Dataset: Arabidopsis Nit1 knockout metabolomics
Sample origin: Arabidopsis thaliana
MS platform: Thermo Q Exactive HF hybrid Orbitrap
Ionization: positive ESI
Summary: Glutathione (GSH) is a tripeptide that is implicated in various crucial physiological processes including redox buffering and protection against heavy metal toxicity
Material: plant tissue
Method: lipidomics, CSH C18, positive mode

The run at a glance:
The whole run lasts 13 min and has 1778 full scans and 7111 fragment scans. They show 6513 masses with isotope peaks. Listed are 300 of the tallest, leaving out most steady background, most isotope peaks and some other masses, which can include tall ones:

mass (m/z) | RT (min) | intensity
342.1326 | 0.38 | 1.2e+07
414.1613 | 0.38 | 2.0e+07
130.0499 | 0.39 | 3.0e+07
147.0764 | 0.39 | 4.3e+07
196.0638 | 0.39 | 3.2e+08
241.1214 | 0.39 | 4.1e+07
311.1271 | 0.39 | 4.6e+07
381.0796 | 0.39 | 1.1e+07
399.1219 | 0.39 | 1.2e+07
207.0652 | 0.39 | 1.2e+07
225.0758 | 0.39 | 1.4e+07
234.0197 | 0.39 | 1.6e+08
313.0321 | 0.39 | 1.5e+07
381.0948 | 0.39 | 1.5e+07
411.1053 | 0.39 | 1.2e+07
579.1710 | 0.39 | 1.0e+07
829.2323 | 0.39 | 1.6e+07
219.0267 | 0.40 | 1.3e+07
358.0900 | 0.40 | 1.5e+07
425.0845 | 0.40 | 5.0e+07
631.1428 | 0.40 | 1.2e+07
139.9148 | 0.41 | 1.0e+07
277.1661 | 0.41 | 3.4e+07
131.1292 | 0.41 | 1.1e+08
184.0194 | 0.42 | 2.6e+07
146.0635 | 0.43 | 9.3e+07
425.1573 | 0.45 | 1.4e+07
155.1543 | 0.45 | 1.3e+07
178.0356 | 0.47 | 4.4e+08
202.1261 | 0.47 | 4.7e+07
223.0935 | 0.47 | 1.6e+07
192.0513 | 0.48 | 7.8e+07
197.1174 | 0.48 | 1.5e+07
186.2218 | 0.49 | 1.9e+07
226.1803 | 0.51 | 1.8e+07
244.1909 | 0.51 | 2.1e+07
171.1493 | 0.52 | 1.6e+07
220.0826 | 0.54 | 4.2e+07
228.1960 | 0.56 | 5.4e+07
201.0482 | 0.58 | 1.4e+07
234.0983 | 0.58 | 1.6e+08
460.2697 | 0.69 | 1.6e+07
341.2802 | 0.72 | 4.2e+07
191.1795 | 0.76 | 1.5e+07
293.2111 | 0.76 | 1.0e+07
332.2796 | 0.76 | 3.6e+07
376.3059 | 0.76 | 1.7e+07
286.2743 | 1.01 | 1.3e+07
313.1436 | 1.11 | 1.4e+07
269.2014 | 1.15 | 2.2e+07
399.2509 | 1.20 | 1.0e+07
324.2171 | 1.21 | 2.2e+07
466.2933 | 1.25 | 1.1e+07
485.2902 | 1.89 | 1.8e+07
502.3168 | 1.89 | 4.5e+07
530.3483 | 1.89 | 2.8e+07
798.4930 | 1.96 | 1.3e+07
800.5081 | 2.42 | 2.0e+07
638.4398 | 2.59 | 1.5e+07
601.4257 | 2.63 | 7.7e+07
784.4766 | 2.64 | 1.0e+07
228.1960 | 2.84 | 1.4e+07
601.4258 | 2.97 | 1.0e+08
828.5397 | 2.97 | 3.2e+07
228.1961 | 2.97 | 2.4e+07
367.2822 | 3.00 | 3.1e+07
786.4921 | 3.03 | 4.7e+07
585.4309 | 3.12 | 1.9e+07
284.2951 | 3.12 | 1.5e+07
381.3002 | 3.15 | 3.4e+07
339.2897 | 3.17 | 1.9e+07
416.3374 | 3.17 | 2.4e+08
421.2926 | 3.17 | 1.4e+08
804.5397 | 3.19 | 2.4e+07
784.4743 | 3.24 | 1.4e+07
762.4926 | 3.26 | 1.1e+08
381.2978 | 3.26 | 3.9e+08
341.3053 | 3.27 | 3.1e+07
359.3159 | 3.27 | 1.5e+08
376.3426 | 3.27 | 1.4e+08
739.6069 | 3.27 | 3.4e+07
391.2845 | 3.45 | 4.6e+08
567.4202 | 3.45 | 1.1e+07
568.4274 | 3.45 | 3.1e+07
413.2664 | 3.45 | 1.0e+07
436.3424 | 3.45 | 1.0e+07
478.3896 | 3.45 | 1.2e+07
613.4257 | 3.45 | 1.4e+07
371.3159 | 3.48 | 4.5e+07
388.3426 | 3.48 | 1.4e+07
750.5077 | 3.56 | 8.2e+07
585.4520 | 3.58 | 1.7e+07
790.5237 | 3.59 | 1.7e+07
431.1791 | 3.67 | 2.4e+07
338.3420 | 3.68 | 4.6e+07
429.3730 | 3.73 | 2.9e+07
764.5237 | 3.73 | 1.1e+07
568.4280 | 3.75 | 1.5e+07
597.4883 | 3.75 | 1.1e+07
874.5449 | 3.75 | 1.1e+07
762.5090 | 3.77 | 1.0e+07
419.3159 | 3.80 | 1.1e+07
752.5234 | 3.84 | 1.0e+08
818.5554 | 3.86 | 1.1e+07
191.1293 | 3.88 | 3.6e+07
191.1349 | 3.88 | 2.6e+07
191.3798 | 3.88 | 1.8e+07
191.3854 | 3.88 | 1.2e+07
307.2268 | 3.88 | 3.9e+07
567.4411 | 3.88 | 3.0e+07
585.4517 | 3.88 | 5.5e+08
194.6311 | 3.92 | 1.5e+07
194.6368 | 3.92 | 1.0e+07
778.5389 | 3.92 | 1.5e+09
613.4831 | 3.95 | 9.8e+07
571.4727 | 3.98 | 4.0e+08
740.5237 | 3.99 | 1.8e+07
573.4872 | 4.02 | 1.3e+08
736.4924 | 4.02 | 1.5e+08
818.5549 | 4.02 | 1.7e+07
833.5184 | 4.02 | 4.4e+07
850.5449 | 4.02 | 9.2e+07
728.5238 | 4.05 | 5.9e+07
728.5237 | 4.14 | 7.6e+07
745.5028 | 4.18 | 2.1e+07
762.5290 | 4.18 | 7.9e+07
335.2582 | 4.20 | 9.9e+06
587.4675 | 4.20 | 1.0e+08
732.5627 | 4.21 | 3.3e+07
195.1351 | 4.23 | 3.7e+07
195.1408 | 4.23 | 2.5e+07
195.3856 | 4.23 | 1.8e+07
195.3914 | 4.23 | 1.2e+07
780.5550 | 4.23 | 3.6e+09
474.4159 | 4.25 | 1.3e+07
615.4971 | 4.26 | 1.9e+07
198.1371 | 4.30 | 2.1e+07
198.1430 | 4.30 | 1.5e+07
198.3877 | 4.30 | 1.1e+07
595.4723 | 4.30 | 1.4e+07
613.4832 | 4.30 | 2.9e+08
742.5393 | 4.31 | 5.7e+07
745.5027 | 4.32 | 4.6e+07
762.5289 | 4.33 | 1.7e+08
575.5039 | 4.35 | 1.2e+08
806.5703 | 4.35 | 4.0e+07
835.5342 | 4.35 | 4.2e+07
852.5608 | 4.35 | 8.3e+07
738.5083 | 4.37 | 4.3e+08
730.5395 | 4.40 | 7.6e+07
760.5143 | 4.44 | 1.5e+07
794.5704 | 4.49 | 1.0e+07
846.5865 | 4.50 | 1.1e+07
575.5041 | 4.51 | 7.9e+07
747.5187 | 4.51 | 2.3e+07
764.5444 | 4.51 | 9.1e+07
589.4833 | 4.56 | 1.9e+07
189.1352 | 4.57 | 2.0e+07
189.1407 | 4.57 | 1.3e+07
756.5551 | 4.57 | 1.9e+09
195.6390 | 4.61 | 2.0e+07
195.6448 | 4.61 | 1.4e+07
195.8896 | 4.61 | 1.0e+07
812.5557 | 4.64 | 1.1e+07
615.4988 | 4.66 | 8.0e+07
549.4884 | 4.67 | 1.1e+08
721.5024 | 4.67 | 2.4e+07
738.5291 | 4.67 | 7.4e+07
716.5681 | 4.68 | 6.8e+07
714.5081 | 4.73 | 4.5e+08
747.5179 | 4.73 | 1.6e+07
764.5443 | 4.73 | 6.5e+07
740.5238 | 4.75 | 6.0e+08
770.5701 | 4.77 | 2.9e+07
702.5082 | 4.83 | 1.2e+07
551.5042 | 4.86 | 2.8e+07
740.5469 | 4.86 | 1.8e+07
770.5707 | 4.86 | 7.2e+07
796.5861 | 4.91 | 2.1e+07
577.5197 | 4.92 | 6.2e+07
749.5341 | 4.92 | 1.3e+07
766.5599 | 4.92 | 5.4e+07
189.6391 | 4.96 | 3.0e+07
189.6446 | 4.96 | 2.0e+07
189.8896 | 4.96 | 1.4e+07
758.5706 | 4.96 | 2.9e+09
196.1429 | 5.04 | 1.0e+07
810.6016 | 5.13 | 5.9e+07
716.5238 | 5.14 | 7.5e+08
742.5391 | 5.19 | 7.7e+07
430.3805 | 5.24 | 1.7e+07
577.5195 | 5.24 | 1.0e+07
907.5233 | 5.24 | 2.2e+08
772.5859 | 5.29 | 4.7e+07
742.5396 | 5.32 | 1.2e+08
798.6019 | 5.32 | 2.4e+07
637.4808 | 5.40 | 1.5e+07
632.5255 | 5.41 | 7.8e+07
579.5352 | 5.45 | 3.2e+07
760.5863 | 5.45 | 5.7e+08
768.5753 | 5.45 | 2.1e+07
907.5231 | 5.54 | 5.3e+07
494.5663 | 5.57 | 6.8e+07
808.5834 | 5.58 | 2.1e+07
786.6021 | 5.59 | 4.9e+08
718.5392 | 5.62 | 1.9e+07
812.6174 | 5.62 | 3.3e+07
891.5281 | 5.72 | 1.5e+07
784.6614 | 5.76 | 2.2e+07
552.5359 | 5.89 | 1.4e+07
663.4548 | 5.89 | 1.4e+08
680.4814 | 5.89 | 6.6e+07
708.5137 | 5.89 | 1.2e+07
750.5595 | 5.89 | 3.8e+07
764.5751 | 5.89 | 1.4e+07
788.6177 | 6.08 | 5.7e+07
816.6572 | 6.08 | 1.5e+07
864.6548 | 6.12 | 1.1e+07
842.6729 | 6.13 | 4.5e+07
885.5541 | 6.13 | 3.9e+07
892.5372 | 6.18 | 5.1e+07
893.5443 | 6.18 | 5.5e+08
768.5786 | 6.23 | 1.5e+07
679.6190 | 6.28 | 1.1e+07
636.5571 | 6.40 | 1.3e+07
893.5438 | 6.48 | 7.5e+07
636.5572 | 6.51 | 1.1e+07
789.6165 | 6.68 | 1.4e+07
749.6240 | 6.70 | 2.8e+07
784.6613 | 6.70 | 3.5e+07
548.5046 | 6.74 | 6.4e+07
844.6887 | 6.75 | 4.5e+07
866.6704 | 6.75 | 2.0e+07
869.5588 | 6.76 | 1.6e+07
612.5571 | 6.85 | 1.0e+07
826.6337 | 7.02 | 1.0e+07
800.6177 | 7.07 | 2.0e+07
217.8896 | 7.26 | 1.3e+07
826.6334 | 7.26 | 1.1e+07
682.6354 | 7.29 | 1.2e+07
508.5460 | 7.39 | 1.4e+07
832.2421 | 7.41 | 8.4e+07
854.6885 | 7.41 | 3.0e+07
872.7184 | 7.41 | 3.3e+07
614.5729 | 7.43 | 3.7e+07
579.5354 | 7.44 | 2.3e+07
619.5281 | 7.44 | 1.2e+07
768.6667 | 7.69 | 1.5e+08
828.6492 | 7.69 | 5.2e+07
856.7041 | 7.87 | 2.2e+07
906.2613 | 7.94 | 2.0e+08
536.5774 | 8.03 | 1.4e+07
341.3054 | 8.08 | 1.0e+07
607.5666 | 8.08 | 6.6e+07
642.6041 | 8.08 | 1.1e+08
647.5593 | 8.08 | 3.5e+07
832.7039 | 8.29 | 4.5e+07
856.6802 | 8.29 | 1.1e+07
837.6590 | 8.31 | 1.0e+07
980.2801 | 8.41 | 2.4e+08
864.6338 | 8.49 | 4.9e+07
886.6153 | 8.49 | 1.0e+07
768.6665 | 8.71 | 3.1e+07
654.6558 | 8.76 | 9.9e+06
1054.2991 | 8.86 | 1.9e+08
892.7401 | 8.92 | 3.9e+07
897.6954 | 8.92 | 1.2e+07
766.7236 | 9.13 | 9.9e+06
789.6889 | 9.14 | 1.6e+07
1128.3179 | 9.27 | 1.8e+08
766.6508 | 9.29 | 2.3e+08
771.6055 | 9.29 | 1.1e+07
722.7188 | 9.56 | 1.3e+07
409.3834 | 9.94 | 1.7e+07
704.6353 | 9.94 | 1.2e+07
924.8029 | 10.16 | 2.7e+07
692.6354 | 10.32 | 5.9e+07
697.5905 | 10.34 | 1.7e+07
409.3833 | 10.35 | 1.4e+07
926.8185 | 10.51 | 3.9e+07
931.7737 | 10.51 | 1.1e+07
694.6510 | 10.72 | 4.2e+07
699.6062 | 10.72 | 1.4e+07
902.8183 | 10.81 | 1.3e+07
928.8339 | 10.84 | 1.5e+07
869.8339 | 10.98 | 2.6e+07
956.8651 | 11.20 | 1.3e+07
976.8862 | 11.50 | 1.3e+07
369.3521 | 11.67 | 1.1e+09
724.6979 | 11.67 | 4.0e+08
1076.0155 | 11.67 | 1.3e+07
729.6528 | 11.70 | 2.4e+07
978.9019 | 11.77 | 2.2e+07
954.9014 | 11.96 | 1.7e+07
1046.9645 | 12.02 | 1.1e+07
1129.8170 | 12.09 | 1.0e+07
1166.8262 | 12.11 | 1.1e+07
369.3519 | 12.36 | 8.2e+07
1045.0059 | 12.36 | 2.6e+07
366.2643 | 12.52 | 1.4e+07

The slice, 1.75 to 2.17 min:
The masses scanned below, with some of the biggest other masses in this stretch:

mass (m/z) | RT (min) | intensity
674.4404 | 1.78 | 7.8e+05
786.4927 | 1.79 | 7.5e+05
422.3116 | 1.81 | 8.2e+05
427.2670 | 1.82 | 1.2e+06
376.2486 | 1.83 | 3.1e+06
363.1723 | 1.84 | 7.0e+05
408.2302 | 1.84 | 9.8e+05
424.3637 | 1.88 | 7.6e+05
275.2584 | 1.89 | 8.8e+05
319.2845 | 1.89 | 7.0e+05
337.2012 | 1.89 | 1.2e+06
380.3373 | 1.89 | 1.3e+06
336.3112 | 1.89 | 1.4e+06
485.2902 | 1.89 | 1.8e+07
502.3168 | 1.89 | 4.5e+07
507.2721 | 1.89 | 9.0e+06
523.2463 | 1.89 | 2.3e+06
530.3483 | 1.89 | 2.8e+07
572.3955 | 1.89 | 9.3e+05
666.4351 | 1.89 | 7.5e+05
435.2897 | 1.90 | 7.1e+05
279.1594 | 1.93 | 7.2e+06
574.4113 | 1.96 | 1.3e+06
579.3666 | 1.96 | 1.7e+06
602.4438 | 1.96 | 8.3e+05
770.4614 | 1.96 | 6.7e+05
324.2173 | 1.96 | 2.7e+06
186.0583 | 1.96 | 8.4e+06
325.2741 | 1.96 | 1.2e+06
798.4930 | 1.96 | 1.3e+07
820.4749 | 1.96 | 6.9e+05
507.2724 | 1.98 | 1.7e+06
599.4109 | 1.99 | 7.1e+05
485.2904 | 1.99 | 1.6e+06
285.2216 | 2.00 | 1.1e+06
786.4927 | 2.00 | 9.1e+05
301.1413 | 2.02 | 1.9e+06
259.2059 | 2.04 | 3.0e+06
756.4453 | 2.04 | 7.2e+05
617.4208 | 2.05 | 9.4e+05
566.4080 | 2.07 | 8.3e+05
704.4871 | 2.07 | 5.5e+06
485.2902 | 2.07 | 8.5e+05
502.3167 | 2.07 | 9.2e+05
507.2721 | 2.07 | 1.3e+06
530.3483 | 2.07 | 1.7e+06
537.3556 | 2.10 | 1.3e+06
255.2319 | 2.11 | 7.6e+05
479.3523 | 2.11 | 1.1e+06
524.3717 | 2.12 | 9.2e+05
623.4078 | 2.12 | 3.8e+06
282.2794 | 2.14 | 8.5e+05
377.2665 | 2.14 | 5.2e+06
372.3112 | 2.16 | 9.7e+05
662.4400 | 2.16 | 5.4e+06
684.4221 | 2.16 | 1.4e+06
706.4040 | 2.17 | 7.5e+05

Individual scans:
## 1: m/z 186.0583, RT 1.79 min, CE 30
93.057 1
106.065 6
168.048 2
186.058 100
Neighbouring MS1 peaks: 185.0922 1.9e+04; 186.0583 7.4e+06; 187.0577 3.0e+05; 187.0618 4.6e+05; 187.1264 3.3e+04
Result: Tentative composition C8H12NO2S+. This spectrum alone may not be enough to confirm it.
Peak assignments:
- 93.057 = C6H7N+•
- 106.065 = C7H8N+ loss of CH4O2S
- 168.048 = C8H10NOS+ loss of H2O
- 186.058 = precursor

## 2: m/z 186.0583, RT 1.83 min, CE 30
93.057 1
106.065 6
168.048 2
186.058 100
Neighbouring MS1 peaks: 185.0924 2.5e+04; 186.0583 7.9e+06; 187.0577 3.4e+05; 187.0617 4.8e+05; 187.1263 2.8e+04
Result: Tentative composition C8H12NO2S+. This spectrum alone may not be enough to confirm it.
Peak assignments:
- 93.057 = C6H7N+•
- 106.065 = C7H8N+ loss of CH4O2S
- 168.048 = C8H10NOS+ loss of H2O
- 186.058 = precursor

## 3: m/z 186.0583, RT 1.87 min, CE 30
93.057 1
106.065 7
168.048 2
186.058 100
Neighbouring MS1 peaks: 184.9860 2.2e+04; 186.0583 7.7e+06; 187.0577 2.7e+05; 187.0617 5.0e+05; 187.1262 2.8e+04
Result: Tentative composition C8H12NO2S+. This spectrum alone may not be enough to confirm it.
Peak assignments:
- 93.057 = C6H7N+•
- 106.065 = C7H8N+ loss of CH4O2S
- 168.048 = C8H10NOS+ loss of H2O
- 186.058 = precursor

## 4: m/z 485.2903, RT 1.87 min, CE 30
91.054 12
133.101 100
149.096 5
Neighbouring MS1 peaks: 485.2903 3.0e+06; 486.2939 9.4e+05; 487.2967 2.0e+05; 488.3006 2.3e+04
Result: [M+H]+ of C29H40O6; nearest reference c1cc(CCC)ccc1C1OC(CCC)C2OC(c3ccc(CCC)cc3)OC(C(O)CO)C2O1, or a close isomer. Belongs to Benzenoids > Benzene and substituted derivatives.
Peak assignments:
- 91.054 = C7H7+
- 133.101 = C10H13+
- 149.096 = C10H13O+

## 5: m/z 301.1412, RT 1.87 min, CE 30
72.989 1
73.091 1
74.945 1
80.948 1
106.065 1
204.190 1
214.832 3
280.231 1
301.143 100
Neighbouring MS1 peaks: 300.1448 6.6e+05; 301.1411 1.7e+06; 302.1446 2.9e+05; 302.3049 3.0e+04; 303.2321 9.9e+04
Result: The ion is C16H22NaO4+. This scan alone may not settle the call.

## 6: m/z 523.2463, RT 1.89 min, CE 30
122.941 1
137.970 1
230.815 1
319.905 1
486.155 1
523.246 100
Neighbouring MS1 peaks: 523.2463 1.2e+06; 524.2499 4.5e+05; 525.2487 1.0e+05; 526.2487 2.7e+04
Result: Appears at about the same time as scan 4, and the two masses fit one molecule, C29H40O6, as [M+H]+ there and [M+K]+ here. So this ion is probably C29H40KO6+.

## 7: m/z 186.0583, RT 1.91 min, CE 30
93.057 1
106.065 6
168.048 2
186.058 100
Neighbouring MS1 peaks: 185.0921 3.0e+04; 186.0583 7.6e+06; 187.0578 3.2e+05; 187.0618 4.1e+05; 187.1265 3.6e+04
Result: Tentative composition C8H12NO2S+. This spectrum alone may not be enough to confirm it.
Peak assignments:
- 93.057 = C6H7N+•
- 106.065 = C7H8N+ loss of CH4O2S
- 168.048 = C8H10NOS+ loss of H2O
- 186.058 = precursor

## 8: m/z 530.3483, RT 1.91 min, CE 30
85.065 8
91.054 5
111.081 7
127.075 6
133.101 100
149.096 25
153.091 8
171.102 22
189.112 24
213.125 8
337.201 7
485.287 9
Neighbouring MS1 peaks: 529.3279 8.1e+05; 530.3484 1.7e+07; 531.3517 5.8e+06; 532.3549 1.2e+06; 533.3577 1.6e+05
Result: Likely formula C31H44O6 ([M+NH4]+, ion C31H48NO6+). Class: Benzene and substituted derivatives.
Peak assignments:
- 85.065 = C5H9O+
- 91.054 = C7H7+
- 111.081 = C7H11O+
- 127.075 = C7H11O2+
- 133.101 = C10H13+
- 149.096 = C10H13O+
- 153.091 = C9H13O2+
- 171.102 = C9H15O3+
- 189.112 = C9H17O4+
- 337.201 = C19H29O5+ loss of C12H19NO

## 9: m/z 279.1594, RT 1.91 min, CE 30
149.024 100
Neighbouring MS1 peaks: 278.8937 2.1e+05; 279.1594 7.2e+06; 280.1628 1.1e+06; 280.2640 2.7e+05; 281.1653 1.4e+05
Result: Tentatively Dibutyl phthalate, CCCCOC(=O)c1ccccc1C(=O)OCCCC or a related isomer (C16H22O4, [M+H]+). Class: Benzene and substituted derivatives.
Peak assignments:
- 149.024 = C8H5O3+ loss of C8H18O
Ranked candidates for C16H22O4 [M+H]+:
- Dibutyl phthalate, CCCCOC(=O)c1ccccc1C(=O)OCCCC, p=44%
- Diisobutyl phthalate, CC(C)COC(=O)c1ccccc1C(=O)OCC(C)C, p=4%
- Octyl hydrogen phthalate, CCCCCCCCOC(=O)c1ccccc1C(=O)O, p=4%
- Butyl isobutyl phthalate, CCCCOC(=O)c1ccccc1C(=O)OCC(C)C, p=3%
- other, p=45%

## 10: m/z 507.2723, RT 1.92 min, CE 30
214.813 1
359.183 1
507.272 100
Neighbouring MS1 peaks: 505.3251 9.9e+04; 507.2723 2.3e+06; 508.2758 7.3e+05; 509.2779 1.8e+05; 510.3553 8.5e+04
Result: Comes out with scan 4, and together they fit one molecule, C29H40O6, as [M+H]+ there and [M+Na]+ here. So this ion is probably C29H40NaO6+.

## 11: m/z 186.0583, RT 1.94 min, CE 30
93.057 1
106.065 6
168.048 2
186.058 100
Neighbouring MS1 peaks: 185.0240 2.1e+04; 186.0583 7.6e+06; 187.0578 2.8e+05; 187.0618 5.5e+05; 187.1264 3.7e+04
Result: Tentative composition C8H12NO2S+. This spectrum alone may not be enough to confirm it.
Peak assignments:
- 93.057 = C6H7N+•
- 106.065 = C7H8N+ loss of CH4O2S
- 168.048 = C8H10NOS+ loss of H2O
- 186.058 = precursor

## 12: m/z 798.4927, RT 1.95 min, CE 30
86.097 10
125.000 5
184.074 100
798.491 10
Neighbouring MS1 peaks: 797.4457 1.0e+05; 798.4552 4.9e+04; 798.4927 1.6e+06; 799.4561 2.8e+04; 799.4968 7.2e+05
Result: Tentative composition C42H73NO11P+. Class: Glycerophospholipids.
Peak assignments:
- 86.097 = C5H12N+
- 125.000 = C2H6O4P+
- 184.074 = C5H15NO4P+
- 798.491 = precursor

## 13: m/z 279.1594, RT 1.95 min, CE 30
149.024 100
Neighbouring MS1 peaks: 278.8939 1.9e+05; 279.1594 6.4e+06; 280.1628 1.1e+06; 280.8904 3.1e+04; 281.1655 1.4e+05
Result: Tentatively Dibutyl phthalate, CCCCOC(=O)c1ccccc1C(=O)OCCCC or a related isomer (C16H22O4, [M+H]+). Class: Benzene and substituted derivatives.
Peak assignments:
- 149.024 = C8H5O3+ loss of C8H18O
Ranked candidates for C16H22O4 [M+H]+:
- Dibutyl phthalate, CCCCOC(=O)c1ccccc1C(=O)OCCCC, p=44%
- Diisobutyl phthalate, CC(C)COC(=O)c1ccccc1C(=O)OCC(C)C, p=4%
- Octyl hydrogen phthalate, CCCCCCCCOC(=O)c1ccccc1C(=O)O, p=4%
- other, p=48%

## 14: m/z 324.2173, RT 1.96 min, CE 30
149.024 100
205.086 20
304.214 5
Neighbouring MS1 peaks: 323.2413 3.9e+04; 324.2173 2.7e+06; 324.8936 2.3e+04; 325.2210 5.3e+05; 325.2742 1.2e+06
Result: Likely formula C18H26O4 ([M+NH4]+, ion C18H30NO4+). Class: Benzene and substituted derivatives.
Peak assignments:
- 149.024 = C8H5O3+
Ranked candidates for C18H26O4 [M+NH4]+:
- 1-O-butyl 2-O-hexyl benzene-1,2-dicarboxylate, CCCCCCOC(=O)c1ccccc1C(=O)OCCCC, p=13%
- other, p=87%

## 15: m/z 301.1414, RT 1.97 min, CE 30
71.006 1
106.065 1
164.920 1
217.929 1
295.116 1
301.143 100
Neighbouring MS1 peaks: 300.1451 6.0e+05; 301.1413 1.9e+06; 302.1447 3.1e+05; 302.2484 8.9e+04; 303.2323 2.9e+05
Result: The ion is C16H22NaO4+. This scan alone may not settle the call.

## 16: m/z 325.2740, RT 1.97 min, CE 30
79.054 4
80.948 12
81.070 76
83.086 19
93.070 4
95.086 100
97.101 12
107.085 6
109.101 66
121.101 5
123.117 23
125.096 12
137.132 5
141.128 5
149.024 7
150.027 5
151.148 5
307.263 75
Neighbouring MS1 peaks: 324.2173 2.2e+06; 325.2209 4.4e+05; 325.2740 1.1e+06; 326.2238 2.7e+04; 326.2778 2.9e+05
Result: The ion is C20H37O3+.
Peak assignments:
- 79.054 = C6H7+
- 81.070 = C6H9+
- 83.086 = C6H11+
- 93.070 = C7H9+
- 95.086 = C7H11+
- 97.101 = C7H13+
- 107.085 = C8H11+
- 109.101 = C8H13+
- 121.101 = C9H13+
- 123.117 = C9H15+
- 125.096 = C8H13O+
- 137.132 = C10H17+ loss of C10H20O3
- 141.128 = C9H17O+ loss of C11H20O2
- 151.148 = C11H19+ loss of C9H18O3
- 307.263 = C20H35O2+ loss of H2O

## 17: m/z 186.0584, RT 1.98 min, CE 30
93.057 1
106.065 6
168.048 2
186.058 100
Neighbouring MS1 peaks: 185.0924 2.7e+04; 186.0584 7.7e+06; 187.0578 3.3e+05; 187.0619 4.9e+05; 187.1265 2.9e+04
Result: Tentative composition C8H12NO2S+. This spectrum alone may not be enough to confirm it.
Peak assignments:
- 93.057 = C6H7N+•
- 106.065 = C7H8N+ loss of CH4O2S
- 168.048 = C8H10NOS+ loss of H2O
- 186.058 = precursor

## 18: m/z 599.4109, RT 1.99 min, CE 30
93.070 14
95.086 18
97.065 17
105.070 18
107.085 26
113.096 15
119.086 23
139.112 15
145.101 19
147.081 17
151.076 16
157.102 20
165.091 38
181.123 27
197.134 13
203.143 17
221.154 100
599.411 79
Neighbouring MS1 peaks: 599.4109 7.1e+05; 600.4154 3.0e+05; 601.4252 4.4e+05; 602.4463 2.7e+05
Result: Tentative composition C40H55O4+.
Peak assignments:
- 93.070 = C7H9+
- 95.086 = C7H11+
- 97.065 = C6H9O+
- 105.070 = C8H9+
- 107.085 = C8H11+
- 113.096 = C7H13O+
- 119.086 = C9H11+
- 139.112 = C9H15O+
- 145.101 = C11H13+
- 147.081 = C10H11O+
- 151.076 = C9H11O2+
- 157.102 = C12H13+
- 165.091 = C10H13O2+
- 181.123 = C11H17O2+
- 203.143 = C14H19O+
- 221.154 = C14H21O2+
- 599.411 = precursor

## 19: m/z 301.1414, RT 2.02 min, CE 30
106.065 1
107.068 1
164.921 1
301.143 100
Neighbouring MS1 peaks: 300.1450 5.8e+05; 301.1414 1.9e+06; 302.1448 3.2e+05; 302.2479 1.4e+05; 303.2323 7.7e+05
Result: The ion is C16H22NaO4+. This scan alone may not settle the call.

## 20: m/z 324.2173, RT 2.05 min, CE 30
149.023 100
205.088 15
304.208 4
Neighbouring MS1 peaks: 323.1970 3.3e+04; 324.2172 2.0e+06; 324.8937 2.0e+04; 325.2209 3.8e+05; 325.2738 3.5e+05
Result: Likely formula C18H26O4 ([M+NH4]+, ion C18H30NO4+). Class: Benzene and substituted derivatives.
Peak assignments:
- 149.023 = C8H5O3+
Ranked candidates for C18H26O4 [M+NH4]+:
- 1-O-butyl 2-O-hexyl benzene-1,2-dicarboxylate, CCCCCCOC(=O)c1ccccc1C(=O)OCCCC, p=12%
- other, p=88%

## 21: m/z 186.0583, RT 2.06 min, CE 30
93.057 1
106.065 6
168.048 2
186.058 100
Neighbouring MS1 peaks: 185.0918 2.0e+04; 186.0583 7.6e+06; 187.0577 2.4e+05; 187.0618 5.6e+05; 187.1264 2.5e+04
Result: Tentative composition C8H12NO2S+. This spectrum alone may not be enough to confirm it.
Peak assignments:
- 93.057 = C6H7N+•
- 106.065 = C7H8N+ loss of CH4O2S
- 168.048 = C8H10NOS+ loss of H2O
- 186.058 = precursor

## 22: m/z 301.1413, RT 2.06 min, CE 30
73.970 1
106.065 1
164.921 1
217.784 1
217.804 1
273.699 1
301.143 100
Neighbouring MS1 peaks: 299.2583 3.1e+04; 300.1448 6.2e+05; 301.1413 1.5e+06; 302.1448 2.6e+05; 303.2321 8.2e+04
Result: The ion is C16H22NaO4+. This scan alone may not settle the call.

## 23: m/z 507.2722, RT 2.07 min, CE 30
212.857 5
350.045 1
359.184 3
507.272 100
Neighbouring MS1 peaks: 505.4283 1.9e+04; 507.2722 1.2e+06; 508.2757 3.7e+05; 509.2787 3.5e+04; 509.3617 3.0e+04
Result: Tentative composition C29H40NaO6+. This scan alone may not settle the call.

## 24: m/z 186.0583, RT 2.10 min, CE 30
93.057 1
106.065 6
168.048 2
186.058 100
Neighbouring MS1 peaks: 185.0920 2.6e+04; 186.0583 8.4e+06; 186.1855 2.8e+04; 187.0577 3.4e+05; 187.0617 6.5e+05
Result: Tentative composition C8H12NO2S+. This spectrum alone may not be enough to confirm it.
Peak assignments:
- 93.057 = C6H7N+•
- 106.065 = C7H8N+ loss of CH4O2S
- 168.048 = C8H10NOS+ loss of H2O
- 186.058 = precursor

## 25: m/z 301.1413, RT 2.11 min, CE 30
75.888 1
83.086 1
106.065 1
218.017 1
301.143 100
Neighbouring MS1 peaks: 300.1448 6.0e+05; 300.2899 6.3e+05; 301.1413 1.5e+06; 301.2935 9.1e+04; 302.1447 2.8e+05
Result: The ion is C16H22NaO4+. This scan alone may not settle the call.

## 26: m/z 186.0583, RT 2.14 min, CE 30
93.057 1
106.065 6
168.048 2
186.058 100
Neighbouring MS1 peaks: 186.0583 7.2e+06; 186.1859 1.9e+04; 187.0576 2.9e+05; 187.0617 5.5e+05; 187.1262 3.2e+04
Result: Tentative composition C8H12NO2S+. This spectrum alone may not be enough to confirm it.
Peak assignments:
- 93.057 = C6H7N+•
- 106.065 = C7H8N+ loss of CH4O2S
- 168.048 = C8H10NOS+ loss of H2O
- 186.058 = precursor

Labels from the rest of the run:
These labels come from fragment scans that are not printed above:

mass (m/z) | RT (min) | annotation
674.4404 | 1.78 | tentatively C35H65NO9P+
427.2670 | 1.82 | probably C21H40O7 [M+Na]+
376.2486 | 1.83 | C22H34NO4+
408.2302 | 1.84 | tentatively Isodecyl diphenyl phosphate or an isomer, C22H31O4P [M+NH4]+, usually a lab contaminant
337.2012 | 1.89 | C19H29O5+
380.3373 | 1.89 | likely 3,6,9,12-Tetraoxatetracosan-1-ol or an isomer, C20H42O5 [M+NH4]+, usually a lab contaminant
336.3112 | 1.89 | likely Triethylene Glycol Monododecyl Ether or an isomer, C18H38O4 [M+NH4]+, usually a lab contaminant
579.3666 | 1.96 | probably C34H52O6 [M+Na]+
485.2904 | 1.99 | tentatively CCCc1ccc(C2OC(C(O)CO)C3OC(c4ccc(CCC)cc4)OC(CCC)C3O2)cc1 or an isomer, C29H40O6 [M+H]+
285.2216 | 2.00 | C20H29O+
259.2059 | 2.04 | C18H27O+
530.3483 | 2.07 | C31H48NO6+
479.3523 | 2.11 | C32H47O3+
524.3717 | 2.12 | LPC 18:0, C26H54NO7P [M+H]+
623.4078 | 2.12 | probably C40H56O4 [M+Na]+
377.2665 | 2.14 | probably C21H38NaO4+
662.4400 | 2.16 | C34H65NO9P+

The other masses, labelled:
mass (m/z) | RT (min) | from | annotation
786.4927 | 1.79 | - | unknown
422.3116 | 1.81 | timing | probably [M+NH4]+ of the molecule that gives 427.2670 (C21H40O7)
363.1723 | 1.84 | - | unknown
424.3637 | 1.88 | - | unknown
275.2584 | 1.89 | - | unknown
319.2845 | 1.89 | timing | probably [M+H]+ of the molecule that gives 336.3112 (likely Triethylene Glycol Monododecyl Ether or an isomer), usually a lab contaminant
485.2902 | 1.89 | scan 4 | tentatively CCCc1ccc(C2OC(C(O)CO)C3OC(c4ccc(CCC)cc4)OC(CCC)C3O2)cc1 or an isomer, C29H40O6 [M+H]+
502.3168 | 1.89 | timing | probably [M+NH4]+ of the molecule that gives 485.2902 (C29H40O6)
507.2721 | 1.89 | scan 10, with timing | probably [M+Na]+ of the molecule that gives 485.2902 (C29H40O6)
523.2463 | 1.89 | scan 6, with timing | probably [M+K]+ of the molecule that gives 485.2902 (C29H40O6)
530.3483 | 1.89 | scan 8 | probably C31H44O6 [M+NH4]+
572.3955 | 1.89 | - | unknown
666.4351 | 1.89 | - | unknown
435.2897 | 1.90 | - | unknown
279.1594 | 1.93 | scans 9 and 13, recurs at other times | tentatively Dibutyl phthalate or an isomer, C16H22O4 [M+H]+, usually a lab contaminant (perhaps background, or a peak's tail)
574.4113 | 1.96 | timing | probably [M+NH4]+ of the molecule that gives 579.3666 (C34H52O6)
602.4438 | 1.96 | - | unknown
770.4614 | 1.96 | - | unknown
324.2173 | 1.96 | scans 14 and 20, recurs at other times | probably C18H26O4 [M+NH4]+ (perhaps background, or a peak's tail)
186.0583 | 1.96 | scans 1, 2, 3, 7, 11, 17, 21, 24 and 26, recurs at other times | tentatively C8H12NO2S+ (perhaps background, or a peak's tail)
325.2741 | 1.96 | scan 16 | C20H37O3+
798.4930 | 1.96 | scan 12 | tentatively C42H73NO11P+
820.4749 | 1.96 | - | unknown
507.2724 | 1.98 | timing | probably [M+Na]+ of the molecule that gives 485.2904 (C29H40O6)
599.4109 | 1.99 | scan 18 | tentatively C40H55O4+
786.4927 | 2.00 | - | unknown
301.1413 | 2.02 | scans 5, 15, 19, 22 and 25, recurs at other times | probably C16H22NaO4+ (perhaps background, or a peak's tail)
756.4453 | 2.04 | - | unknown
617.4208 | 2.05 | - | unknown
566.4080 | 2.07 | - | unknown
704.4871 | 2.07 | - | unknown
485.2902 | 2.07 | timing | probably [M+H]+ of the molecule that gives 507.2721 (tentatively C29H40O6)
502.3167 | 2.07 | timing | probably [M+NH4]+ of the molecule that gives 507.2721 (tentatively C29H40O6)
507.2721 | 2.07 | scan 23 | tentatively C29H40NaO6+, which with 485.2902 and 502.3167 fits [M+Na]+ of C29H40O6
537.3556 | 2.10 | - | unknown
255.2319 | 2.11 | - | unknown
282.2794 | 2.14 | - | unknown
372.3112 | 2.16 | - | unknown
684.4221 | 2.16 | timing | probably [M+Na]+ of the molecule that gives 662.4400 (C34H64NO9P)
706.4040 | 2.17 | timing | probably [M+2Na-H]+ of the molecule that gives 662.4400 (C34H64NO9P)

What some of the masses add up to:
- At 1.82 min, 2 masses probably come from one molecule, C21H40O7: 427.2670 [M+Na]+ and 422.3116 [M+NH4]+.
- At 1.89 min, 2 masses probably come from one molecule, likely Triethylene Glycol Monododecyl Ether or an isomer (C18H38O4), usually a lab contaminant: 336.3112 [M+NH4]+ and 319.2845 [M+H]+.
- At 1.89 min, 4 masses probably come from one molecule, tentatively CCCc1ccc(C2OC(C(O)CO)C3OC(c4ccc(CCC)cc4)OC(CCC)C3O2)cc1 or an isomer (C29H40O6): 485.2902 [M+H]+, 507.2721 [M+Na]+, 502.3168 [M+NH4]+ and 523.2463 [M+K]+.
- At 1.96 min, 2 masses probably come from one molecule, C34H52O6: 579.3666 [M+Na]+ and 574.4113 [M+NH4]+.
- At 1.99 min, 2 masses probably come from one molecule, tentatively CCCc1ccc(C2OC(C(O)CO)C3OC(c4ccc(CCC)cc4)OC(CCC)C3O2)cc1 or an isomer (C29H40O6): 485.2904 [M+H]+ and 507.2724 [M+Na]+.
- At 2.07 min, 3 masses probably come from one molecule, C29H40O6: 507.2721 [M+Na]+, 485.2902 [M+H]+ and 502.3167 [M+NH4]+.
- At 2.16 min, 3 masses probably come from one molecule, C34H64NO9P: 662.4400 [M+H]+, 684.4221 [M+Na]+ and 706.4040 [M+2Na-H]+.